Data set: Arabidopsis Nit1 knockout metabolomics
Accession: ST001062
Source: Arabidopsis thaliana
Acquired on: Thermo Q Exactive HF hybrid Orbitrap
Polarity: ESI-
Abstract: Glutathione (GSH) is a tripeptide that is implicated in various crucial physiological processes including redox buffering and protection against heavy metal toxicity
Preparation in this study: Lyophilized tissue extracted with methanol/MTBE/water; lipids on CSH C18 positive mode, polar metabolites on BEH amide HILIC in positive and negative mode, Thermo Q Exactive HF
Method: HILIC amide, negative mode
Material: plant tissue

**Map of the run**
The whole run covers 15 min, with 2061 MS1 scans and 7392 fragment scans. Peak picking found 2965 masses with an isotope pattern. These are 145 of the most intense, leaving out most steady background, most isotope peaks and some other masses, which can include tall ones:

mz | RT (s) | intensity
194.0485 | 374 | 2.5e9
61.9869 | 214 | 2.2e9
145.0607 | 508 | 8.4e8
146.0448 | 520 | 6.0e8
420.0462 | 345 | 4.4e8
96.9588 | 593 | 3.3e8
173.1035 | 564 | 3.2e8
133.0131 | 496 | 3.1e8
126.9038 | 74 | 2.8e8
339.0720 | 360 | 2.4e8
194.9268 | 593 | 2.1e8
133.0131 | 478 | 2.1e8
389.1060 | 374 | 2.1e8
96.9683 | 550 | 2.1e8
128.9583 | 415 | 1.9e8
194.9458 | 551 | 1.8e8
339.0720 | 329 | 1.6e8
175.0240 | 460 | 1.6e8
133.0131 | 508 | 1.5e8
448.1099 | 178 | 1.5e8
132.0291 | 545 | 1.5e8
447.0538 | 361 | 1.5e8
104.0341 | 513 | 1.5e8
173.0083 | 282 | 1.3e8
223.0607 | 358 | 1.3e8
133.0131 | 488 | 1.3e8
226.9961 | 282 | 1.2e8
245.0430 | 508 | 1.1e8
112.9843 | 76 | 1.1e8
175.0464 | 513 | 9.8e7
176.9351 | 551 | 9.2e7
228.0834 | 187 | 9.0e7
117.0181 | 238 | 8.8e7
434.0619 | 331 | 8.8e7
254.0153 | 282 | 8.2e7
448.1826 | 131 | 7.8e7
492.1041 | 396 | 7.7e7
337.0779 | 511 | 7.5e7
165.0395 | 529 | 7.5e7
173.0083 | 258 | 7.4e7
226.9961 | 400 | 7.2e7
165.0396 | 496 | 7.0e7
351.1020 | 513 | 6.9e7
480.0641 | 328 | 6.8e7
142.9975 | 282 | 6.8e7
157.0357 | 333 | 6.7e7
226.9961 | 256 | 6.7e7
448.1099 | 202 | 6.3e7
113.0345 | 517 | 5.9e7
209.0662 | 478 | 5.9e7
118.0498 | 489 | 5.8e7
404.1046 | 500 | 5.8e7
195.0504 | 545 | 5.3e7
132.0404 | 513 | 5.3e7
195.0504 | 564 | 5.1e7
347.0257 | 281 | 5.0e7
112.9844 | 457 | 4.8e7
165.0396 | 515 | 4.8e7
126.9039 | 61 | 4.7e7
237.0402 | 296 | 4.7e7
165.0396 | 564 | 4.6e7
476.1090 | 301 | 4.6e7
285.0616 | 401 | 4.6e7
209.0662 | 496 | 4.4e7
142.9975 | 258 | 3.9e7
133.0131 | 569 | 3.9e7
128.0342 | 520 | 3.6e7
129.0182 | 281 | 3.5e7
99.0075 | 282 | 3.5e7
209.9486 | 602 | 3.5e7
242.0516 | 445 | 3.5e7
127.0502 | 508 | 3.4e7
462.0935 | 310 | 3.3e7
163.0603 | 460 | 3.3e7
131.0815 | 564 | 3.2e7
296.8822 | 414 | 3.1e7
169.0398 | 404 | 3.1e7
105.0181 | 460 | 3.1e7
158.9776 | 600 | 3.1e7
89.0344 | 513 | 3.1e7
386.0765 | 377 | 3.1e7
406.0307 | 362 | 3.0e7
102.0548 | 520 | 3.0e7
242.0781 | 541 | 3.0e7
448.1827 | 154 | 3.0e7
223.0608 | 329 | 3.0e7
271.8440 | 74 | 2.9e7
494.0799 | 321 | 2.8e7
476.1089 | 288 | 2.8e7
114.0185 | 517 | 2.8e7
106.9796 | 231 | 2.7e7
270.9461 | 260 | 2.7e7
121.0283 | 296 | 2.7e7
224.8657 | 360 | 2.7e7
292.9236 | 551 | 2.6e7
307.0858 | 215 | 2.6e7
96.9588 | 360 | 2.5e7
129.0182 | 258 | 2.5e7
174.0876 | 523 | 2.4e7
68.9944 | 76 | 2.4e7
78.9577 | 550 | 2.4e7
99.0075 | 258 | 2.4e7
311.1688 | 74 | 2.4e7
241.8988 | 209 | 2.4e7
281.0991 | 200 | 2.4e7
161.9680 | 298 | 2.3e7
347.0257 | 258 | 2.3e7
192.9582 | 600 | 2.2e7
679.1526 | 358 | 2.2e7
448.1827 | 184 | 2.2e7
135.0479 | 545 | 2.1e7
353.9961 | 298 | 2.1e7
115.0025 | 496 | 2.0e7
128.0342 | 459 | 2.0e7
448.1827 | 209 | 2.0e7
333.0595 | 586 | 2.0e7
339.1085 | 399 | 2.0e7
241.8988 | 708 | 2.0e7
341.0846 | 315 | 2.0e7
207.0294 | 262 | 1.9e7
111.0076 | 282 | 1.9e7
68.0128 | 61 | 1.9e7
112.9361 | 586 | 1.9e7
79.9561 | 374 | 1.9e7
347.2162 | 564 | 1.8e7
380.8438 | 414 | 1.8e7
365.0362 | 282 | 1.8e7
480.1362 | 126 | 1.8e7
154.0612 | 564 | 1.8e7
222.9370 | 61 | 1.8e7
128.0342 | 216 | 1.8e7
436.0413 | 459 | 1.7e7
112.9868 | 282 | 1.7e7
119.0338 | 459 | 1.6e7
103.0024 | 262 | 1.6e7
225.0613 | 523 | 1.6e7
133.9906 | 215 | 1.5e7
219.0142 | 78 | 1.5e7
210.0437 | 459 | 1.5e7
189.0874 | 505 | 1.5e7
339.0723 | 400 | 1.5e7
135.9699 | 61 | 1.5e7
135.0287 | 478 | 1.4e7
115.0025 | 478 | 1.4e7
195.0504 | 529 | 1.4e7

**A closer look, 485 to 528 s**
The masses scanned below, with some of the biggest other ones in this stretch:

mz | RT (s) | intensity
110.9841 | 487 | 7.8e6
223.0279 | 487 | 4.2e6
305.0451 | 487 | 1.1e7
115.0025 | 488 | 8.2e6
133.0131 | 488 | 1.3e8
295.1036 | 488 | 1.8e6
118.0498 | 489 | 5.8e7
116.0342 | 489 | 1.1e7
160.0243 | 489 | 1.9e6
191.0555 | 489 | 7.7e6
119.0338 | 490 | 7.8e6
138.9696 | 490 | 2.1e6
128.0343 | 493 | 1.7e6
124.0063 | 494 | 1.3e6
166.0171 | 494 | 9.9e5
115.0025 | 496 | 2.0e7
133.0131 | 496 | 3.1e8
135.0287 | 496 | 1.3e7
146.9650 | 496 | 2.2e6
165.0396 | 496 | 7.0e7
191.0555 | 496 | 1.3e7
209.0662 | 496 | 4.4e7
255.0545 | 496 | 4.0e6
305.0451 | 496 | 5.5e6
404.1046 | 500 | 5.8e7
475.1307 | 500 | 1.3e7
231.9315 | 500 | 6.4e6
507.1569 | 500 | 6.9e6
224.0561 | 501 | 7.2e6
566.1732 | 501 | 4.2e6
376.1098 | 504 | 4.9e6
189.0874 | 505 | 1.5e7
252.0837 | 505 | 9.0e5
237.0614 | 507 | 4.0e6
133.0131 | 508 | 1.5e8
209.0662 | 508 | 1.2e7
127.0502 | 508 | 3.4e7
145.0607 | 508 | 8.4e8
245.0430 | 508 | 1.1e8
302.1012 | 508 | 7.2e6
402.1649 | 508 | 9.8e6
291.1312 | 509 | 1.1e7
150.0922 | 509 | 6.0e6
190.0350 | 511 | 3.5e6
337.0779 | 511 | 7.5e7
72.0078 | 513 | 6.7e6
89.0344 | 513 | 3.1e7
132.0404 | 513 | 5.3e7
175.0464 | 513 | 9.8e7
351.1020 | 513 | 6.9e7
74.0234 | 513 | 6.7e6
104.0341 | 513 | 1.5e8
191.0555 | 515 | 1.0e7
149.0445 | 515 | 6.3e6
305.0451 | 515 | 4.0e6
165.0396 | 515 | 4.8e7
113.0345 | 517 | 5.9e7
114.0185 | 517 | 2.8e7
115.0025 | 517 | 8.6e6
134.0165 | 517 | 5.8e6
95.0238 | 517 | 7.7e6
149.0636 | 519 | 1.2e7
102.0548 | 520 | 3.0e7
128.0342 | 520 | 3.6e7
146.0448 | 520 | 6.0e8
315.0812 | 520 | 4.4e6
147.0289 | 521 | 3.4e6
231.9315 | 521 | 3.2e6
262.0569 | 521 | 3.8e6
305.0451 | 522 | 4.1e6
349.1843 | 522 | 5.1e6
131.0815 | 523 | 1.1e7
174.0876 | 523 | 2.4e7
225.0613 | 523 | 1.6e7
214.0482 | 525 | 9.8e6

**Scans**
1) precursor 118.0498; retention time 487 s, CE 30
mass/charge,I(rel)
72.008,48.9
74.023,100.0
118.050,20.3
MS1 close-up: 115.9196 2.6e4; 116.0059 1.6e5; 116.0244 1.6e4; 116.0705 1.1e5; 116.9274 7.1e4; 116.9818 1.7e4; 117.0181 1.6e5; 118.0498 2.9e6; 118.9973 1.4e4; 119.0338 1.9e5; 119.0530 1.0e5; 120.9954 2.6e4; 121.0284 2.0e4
Best structure, with high confidence: threonine, CC(O)C(N)C(=O)O (C4H9NO3, [M-H]-). Likely class: Carboxylic acids and derivatives.
Ranked candidates for C4H9NO3 [M-H]-: threonine, CC(O)C(N)C(=O)O 93%; something else 7%
Annotated peaks: 72.008: C2H2NO2- loss of C2H6O; 74.023: C2H4NO2- glycinate; 118.050: C4H8NO3- (precursor)

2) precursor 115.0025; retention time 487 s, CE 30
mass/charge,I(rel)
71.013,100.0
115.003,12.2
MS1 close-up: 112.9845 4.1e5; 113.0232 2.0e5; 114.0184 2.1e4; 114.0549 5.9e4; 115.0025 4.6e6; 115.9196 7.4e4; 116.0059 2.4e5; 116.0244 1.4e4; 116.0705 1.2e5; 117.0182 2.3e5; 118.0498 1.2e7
Ion C4H3O4-, likely [M-H]- of C4H4O4; structure open. A better scan would help confirm this.
Ranked candidates for C4H4O4 [M-H]-: Fumaric acid, O=C(O)C=CC(=O)O 33%; 3-hydroxy-4-oxobut-2-enoic acid, O=CC(O)=CC(=O)O 3%; something else 64%
Annotated peaks: 71.013: C3H3O2- loss of CO2; 115.003: C4H3O4- (precursor)

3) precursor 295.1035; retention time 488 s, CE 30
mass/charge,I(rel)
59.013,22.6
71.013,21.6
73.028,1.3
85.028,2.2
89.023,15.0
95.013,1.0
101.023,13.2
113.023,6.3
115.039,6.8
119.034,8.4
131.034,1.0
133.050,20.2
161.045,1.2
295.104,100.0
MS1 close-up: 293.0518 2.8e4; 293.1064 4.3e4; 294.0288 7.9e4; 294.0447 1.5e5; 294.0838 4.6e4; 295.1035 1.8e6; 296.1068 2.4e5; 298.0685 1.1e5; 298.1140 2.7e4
Losses from the precursor: C6H10O5 to 133.050, C6H12O6 to 115.039. Low-mass fragments fit 115.039 C5H7O3-, 113.023 C5H5O3-, 101.023 C4H5O3-, 89.023 C3H5O3-, 73.028 C3H5O2-, 71.013 C3H3O2-, 59.013 C2H3O2-. Ranked ion formulas (unconfirmed): C12H15N4O5- 0.11.

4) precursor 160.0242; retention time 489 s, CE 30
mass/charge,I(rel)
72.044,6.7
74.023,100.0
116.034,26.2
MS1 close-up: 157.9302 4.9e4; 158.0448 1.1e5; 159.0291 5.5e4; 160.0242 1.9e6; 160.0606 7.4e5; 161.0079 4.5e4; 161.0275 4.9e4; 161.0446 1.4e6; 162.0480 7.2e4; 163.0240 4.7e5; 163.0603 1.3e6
Ion C5H6NO5-, likely [M-H]- of C5H7NO5; structure open. Likely class: Carboxylic acids and derivatives.
Ranked candidates for C5H7NO5 [M-H]-: 2-acetamidopropanedioic acid, CC(=O)NC(C(=O)O)C(=O)O 15%; 3-(carboxymethylamino)-3-oxopropanoic acid, O=C(O)CNC(=O)CC(=O)O 7%; something else 78%
Annotated peaks: 72.044: C3H6NO- loss of C2O4; 74.023: C2H4NO2- loss of C3H2O3; 116.034: C4H6NO3- loss of CO2

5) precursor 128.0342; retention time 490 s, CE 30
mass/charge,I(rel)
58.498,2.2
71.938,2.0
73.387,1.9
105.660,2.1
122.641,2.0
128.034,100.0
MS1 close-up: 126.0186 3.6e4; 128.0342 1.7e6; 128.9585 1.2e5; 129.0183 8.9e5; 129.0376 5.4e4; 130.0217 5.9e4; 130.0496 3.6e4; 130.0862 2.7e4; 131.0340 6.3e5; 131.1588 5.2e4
Composition C5H6NO3-; not identified further. A better scan would help confirm this.

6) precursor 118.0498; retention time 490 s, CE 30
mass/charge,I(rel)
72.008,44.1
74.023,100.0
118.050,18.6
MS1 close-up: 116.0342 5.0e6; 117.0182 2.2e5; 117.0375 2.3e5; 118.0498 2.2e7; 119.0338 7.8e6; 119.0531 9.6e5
Ion C4H8NO3-, likely [M-H]- of C4H9NO3; structure open. A better scan would help confirm this.
Ranked candidates for C4H9NO3 [M-H]-: threonine, CC(O)C(N)C(=O)O 11%; O-methylserine, COCC(N)C(=O)O 3%; something else 86%
Annotated peaks: 72.008: C2H2NO2- loss of C2H6O; 74.023: C2H4NO2- loss of C2H4O; 118.050: C4H8NO3- (precursor)

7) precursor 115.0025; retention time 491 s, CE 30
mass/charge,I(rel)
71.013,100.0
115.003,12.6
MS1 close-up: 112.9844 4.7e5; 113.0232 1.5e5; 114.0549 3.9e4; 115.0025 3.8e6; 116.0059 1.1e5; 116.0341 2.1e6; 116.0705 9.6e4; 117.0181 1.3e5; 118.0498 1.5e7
Ion C4H3O4-, likely [M-H]- of C4H4O4; structure open. A better scan would help confirm this.
Ranked candidates for C4H4O4 [M-H]-: Fumaric acid, O=C(O)C=CC(=O)O 33%; 3-hydroxy-4-oxobut-2-enoic acid, O=CC(O)=CC(=O)O 3%; something else 64%
Annotated peaks: 71.013: C3H3O2- loss of CO2; 115.003: C4H3O4- (precursor)

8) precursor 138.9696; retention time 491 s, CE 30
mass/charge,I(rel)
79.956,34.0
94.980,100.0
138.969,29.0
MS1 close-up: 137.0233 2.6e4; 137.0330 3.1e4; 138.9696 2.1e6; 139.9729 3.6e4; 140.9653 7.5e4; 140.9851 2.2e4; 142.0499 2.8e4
Likely Sulfoacetic acid, O=C(O)CS(=O)(=O)O (C2H4O5S, [M-H]-). Likely class: Organic sulfonic acids and derivatives.
Ranked candidates for C2H4O5S [M-H]-: Sulfoacetic acid, O=C(O)CS(=O)(=O)O 80%; something else 20%
Annotated peaks: 94.980: CH3O3S- loss of CO2; 138.969: C2H3O5S- (precursor)

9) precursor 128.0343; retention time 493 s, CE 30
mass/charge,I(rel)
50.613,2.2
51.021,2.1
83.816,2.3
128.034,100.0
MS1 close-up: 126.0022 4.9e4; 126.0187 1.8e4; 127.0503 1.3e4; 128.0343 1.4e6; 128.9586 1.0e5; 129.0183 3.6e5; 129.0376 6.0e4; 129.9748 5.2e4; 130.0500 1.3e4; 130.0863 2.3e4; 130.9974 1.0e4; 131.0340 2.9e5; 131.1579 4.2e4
Composition C5H6NO3-; not identified further. A better scan would help confirm this.

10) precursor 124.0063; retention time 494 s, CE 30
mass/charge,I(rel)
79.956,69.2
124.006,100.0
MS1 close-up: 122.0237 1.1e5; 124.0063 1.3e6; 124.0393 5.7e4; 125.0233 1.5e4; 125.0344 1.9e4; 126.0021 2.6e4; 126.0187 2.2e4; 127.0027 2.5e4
Likely Taurine, NCCS(=O)(=O)O (C2H7NO3S, [M-H]-).
Ranked candidates for C2H7NO3S [M-H]-: Taurine, NCCS(=O)(=O)O 71%; something else 29%

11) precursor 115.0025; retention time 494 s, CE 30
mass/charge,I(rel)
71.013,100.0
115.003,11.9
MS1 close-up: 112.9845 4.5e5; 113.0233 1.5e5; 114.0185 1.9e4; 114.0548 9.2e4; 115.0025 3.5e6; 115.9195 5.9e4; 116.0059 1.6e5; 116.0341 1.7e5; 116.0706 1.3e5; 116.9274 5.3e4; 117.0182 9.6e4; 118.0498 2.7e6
Ion C4H3O4-, likely [M-H]- of C4H4O4; structure open. A better scan would help confirm this.
Ranked candidates for C4H4O4 [M-H]-: Fumaric acid, O=C(O)C=CC(=O)O 31%; 3-hydroxy-4-oxobut-2-enoic acid, O=CC(O)=CC(=O)O 3%; 2-methyl-3-oxooxirane-2-carboxylic acid, CC1(C(=O)O)OC1=O 3%; something else 63%
Annotated peaks: 71.013: C3H3O2- loss of CO2; 115.003: C4H3O4- (precursor)

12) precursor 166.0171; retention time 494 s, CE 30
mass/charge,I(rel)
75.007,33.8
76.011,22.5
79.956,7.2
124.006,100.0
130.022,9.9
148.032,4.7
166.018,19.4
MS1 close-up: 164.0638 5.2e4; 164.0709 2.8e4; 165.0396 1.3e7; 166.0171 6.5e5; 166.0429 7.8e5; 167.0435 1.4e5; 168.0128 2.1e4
Likely N-Acetyltaurine, CC(=O)NCCS(=O)(=O)O (C4H9NO4S, [M-H]-). Likely class: Organic sulfonic acids and derivatives. The spectrum may be mixed.
Ranked candidates for C4H9NO4S [M-H]-: N-Acetyltaurine, CC(=O)NCCS(=O)(=O)O 78%; something else 22%
Annotated peaks: 75.007: C2H3O3- loss of C2H5NOS; 124.006: C2H6NO3S- taurine; 166.018: C4H8NO4S- (precursor)

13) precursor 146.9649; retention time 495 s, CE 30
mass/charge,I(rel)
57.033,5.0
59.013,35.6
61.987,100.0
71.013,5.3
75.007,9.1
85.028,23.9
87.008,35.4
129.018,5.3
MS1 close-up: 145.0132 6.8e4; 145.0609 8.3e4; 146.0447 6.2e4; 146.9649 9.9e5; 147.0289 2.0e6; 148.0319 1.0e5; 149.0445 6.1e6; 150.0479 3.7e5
Unknown. The spectrum may be mixed.

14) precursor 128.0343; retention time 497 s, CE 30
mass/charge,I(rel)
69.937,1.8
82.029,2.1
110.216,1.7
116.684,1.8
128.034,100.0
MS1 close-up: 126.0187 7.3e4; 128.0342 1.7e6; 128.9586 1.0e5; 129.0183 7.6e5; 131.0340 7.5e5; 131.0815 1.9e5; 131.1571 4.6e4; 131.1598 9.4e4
Composition C5H6NO3-; not identified further. A better scan would help confirm this.

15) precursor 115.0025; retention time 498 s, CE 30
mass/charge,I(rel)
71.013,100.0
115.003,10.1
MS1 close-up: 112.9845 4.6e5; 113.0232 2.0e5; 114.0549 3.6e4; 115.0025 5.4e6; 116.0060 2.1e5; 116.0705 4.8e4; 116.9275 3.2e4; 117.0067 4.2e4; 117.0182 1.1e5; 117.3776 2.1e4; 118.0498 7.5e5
Ion C4H3O4-, likely [M-H]- of C4H4O4; structure open. A better scan would help confirm this.
Ranked candidates for C4H4O4 [M-H]-: Fumaric acid, O=C(O)C=CC(=O)O 33%; 3-hydroxy-4-oxobut-2-enoic acid, O=CC(O)=CC(=O)O 3%; something else 64%
Annotated peaks: 71.013: C3H3O2- loss of CO2; 115.003: C4H3O4- (precursor)

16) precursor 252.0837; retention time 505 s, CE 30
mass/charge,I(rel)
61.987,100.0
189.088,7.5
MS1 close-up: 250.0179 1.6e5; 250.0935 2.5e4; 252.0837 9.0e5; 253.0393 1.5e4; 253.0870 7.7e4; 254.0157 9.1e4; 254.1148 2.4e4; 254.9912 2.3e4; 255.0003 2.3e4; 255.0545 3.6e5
Tentative composition C7H14N3O7-.

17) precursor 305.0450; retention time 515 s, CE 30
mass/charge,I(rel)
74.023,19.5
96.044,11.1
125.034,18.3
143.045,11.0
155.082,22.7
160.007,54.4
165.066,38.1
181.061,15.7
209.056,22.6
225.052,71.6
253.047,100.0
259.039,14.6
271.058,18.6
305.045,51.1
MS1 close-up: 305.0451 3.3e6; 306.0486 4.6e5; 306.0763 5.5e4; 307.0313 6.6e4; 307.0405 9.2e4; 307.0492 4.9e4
Ranked ion formulas (unconfirmed): C10H13N2O7S- 0.87; C10H15N2O5P2- 0.12. Assuming C10H13N2O7S-: fragments: 181.061 C8H9N2O3-, 165.066 C8H9N2O2-, 160.007 C5H6NO3S-, 155.082 C7H11N2O2-, 143.045 C5H7N2O3-, 125.034 C5H5N2O2-, 96.044 C5H6NO-, 74.023 C2H4NO2-.

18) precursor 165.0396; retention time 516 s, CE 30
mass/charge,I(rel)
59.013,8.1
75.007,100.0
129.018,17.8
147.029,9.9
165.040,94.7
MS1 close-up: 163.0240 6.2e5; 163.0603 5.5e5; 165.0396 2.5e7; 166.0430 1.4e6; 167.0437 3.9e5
Likely Xylonic acid, O=C(O)C(O)C(O)C(O)CO (C5H10O6, [M-H]-). Likely class: Organooxygen compounds.
Ranked candidates for C5H10O6 [M-H]-: Xylonic acid, O=C(O)C(O)C(O)C(O)CO 78%; something else 22%
Annotated peaks: 59.013: C2H3O2- acetate or sugar cross-ring ion; 75.007: C2H3O3- loss of C3H6O3; 129.018: C5H5O4- loss of 2 H2O; 147.029: C5H7O5- loss of H2O; 165.040: C5H9O6- (precursor)

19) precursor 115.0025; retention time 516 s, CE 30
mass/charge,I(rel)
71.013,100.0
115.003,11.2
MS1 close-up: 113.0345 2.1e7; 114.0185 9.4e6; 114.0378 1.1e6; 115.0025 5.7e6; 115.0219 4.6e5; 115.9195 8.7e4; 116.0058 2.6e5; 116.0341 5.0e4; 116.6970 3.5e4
Ion C4H3O4-, likely [M-H]- of C4H4O4; structure open. A better scan would help confirm this.
Ranked candidates for C4H4O4 [M-H]-: Fumaric acid, O=C(O)C=CC(=O)O 10%; something else 90%
Annotated peaks: 71.013: C3H3O2- loss of CO2; 115.003: C4H3O4- (precursor)

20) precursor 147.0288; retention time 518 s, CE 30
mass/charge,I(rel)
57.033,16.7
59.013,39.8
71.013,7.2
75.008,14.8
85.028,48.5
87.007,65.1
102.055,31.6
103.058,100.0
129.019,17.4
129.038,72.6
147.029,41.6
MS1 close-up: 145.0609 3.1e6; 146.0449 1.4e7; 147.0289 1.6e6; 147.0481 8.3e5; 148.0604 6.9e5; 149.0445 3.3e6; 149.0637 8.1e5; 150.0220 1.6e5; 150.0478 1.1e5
Composition C5H7O5-; not identified further. A better scan would help confirm this.

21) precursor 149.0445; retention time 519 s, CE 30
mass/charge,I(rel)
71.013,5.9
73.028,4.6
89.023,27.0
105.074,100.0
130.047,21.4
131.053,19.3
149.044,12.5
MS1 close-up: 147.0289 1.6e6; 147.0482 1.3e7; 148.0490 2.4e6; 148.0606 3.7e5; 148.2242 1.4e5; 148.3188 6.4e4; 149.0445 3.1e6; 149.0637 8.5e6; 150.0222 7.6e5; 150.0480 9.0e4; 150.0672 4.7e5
Tentative composition C5H9O5-. A better scan would help confirm this. Some main peaks are unassigned, so the spectrum may be mixed. The spectrum may be mixed.

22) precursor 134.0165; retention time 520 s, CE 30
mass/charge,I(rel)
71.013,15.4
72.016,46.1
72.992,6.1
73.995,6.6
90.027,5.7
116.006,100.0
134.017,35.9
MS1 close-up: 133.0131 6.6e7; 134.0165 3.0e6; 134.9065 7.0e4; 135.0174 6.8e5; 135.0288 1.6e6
Losses from the precursor: H2O to 116.006.

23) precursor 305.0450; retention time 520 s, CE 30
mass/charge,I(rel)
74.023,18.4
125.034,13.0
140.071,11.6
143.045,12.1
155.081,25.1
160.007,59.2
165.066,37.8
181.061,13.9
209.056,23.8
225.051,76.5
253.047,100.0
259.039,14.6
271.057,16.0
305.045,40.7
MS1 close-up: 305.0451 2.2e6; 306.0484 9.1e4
Tentative composition C10H13N2O7S-.
Annotated peaks: 74.023: C2H4NO2-; 125.034: C5H5N2O2- loss of C5H8O5S; 140.071: C7H10NO2- loss of C3H3NO5S; 143.045: C5H7N2O3- loss of C5H6O4S; 155.081: C7H11N2O2- loss of C3H2O5S; 160.007: C5H6NO3S- loss of C5H7NO4; 165.066: C8H9N2O2- loss of C2H4O5S; 181.061: C8H9N2O3- loss of C2H4O4S; 259.039: C9H11N2O5S- loss of CH2O2; 305.045: C10H13N2O7S- (precursor)

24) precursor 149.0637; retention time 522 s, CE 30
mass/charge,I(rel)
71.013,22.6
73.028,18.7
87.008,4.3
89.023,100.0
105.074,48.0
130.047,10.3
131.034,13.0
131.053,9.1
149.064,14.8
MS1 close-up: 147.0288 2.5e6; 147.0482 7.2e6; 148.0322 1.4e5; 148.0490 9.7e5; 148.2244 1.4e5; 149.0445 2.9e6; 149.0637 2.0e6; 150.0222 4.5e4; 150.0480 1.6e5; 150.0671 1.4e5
Losses from the precursor: CO2 to 105.074. Low-mass fragments fit 73.028 C3H5O2-. The spectrum may be mixed.

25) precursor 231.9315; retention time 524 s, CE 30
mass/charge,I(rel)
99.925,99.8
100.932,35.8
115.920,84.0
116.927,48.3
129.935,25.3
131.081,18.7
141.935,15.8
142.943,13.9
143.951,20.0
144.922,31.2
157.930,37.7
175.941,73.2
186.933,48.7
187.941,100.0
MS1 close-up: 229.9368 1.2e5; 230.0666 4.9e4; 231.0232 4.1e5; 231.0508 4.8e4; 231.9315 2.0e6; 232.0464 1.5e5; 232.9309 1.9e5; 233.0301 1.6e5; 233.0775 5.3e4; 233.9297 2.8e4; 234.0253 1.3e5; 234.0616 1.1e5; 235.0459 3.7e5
Reads as inorganic or metal-containing ion.

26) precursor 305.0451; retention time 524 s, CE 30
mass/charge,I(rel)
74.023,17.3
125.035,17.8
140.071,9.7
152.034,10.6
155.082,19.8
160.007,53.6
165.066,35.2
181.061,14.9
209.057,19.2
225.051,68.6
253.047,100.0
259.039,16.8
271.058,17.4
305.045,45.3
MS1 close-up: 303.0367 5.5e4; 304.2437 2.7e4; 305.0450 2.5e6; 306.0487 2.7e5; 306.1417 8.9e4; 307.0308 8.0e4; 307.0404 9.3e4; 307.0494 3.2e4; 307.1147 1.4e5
Tentative composition C10H13N2O7S-.

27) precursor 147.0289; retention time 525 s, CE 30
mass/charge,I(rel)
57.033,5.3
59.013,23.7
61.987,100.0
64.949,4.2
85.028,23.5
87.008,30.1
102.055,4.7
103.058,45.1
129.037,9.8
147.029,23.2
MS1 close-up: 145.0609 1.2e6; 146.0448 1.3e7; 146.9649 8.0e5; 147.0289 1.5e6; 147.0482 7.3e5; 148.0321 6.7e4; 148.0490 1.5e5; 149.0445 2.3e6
Composition C5H7O5-; not identified further. Some main peaks are unassigned, so the spectrum may be mixed. The spectrum may be mixed.

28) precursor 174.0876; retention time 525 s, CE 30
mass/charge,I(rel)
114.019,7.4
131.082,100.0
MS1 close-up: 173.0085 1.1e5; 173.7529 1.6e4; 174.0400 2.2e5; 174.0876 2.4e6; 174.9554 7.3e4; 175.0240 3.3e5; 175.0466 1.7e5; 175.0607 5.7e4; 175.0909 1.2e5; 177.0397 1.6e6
Likely Citrulline, NC(=O)NCCCC(N)C(=O)O (C6H13N3O3, [M-H]-). Likely class: Carboxylic acids and derivatives.
Ranked candidates for C6H13N3O3 [M-H]-: Citrulline, NC(=O)NCCCC(N)C(=O)O 78%; something else 22%
Annotated peaks: 114.019: C4H4NO3- loss of C2H8N2; 131.082: C5H11N2O2- loss of HNCO

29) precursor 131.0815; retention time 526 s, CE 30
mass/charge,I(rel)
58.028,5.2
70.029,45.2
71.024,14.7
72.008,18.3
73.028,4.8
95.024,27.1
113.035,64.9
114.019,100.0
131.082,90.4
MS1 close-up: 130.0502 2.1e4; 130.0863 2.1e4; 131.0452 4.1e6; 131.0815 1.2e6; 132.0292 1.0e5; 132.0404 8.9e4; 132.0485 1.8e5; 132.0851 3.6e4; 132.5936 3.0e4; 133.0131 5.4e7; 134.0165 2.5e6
Comes out with scan 28, whose fragments include this mass, so it may be a piece formed before the scan. Without that clue: Composition C5H11N2O2-; not identified further. The spectrum may be mixed.

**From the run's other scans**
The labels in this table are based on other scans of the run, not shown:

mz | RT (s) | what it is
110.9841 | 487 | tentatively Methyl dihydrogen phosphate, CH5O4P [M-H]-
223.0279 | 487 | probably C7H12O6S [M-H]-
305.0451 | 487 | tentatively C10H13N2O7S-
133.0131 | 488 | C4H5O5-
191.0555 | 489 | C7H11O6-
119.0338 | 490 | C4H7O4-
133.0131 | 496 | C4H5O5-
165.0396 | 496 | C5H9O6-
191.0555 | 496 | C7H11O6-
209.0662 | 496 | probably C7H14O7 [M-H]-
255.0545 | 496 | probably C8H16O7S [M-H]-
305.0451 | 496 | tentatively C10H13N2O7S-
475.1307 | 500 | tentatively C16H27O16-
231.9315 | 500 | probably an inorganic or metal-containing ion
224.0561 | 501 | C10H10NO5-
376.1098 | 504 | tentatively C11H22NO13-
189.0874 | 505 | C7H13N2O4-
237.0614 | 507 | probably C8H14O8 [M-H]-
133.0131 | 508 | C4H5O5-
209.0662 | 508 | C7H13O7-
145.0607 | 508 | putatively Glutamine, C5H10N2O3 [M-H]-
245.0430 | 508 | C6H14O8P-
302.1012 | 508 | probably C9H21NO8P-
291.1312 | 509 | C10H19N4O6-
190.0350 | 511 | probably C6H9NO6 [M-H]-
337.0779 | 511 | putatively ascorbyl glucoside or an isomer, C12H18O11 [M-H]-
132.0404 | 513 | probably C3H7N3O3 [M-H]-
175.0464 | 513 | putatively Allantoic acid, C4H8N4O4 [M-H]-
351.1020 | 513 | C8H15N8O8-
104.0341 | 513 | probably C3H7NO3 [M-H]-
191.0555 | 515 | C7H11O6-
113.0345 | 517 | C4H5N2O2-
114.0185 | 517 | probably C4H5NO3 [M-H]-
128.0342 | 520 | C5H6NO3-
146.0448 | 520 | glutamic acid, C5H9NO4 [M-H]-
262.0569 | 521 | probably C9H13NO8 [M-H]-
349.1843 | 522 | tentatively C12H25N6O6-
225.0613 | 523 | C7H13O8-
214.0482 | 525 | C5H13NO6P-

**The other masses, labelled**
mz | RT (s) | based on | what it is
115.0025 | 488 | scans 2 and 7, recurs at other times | probably C4H4O4 [M-H]- (perhaps background, or a peak's tail)
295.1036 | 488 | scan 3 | unknown
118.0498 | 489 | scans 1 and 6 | threonine, C4H9NO3 [M-H]-
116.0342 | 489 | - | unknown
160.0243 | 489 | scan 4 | probably C5H7NO5 [M-H]-
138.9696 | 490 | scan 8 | likely Sulfoacetic acid, C2H4O5S [M-H]-
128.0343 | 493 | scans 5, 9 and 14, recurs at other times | probably C5H6NO3- (perhaps background, or a peak's tail)
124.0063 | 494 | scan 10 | likely Taurine, C2H7NO3S [M-H]-
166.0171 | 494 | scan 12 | likely N-Acetyltaurine, C4H9NO4S [M-H]- (the spectrum may be mixed)
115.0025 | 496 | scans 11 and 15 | probably C4H4O4 [M-H]-
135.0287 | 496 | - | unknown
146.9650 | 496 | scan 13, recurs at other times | unknown (perhaps background, or a peak's tail)
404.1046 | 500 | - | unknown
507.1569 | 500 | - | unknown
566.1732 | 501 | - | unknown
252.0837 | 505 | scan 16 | tentatively C7H14N3O7-
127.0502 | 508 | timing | probably [M-H-H2O]- of the molecule that gives 145.0607 (putatively Glutamine)
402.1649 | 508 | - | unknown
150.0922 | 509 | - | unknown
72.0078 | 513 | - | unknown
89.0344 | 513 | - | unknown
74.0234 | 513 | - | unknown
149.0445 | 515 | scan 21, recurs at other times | tentatively C5H9O5- (the spectrum may be mixed) (perhaps background, or a peak's tail)
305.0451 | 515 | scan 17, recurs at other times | unknown (perhaps background, or a peak's tail)
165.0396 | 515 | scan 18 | likely Xylonic acid, C5H10O6 [M-H]-
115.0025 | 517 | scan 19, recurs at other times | probably C4H4O4 [M-H]- (perhaps background, or a peak's tail)
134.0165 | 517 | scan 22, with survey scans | probably an isotope peak of 133.0131
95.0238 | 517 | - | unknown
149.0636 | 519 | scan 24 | unknown
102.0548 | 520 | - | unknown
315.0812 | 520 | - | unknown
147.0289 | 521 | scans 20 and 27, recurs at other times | probably C5H7O5- (perhaps background, or a peak's tail)
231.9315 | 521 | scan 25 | probably an inorganic or metal-containing ion
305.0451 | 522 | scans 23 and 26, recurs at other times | tentatively C10H13N2O7S- (perhaps background, or a peak's tail)
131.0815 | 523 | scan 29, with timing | C5H11N2O2-, probably an in-source fragment of the molecule that gives 174.0876 (likely Citrulline)
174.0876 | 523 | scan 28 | likely Citrulline, C6H13N3O3 [M-H]-

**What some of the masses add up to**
- At 508 s, 2 masses probably come from one molecule, putatively Glutamine (C5H10N2O3): 145.0607 [M-H]- and 127.0502 [M-H-H2O]-.
- At 523 s, 2 masses probably come from one molecule, likely Citrulline (C6H13N3O3): 174.0876 [M-H]- and 131.0815 fragment.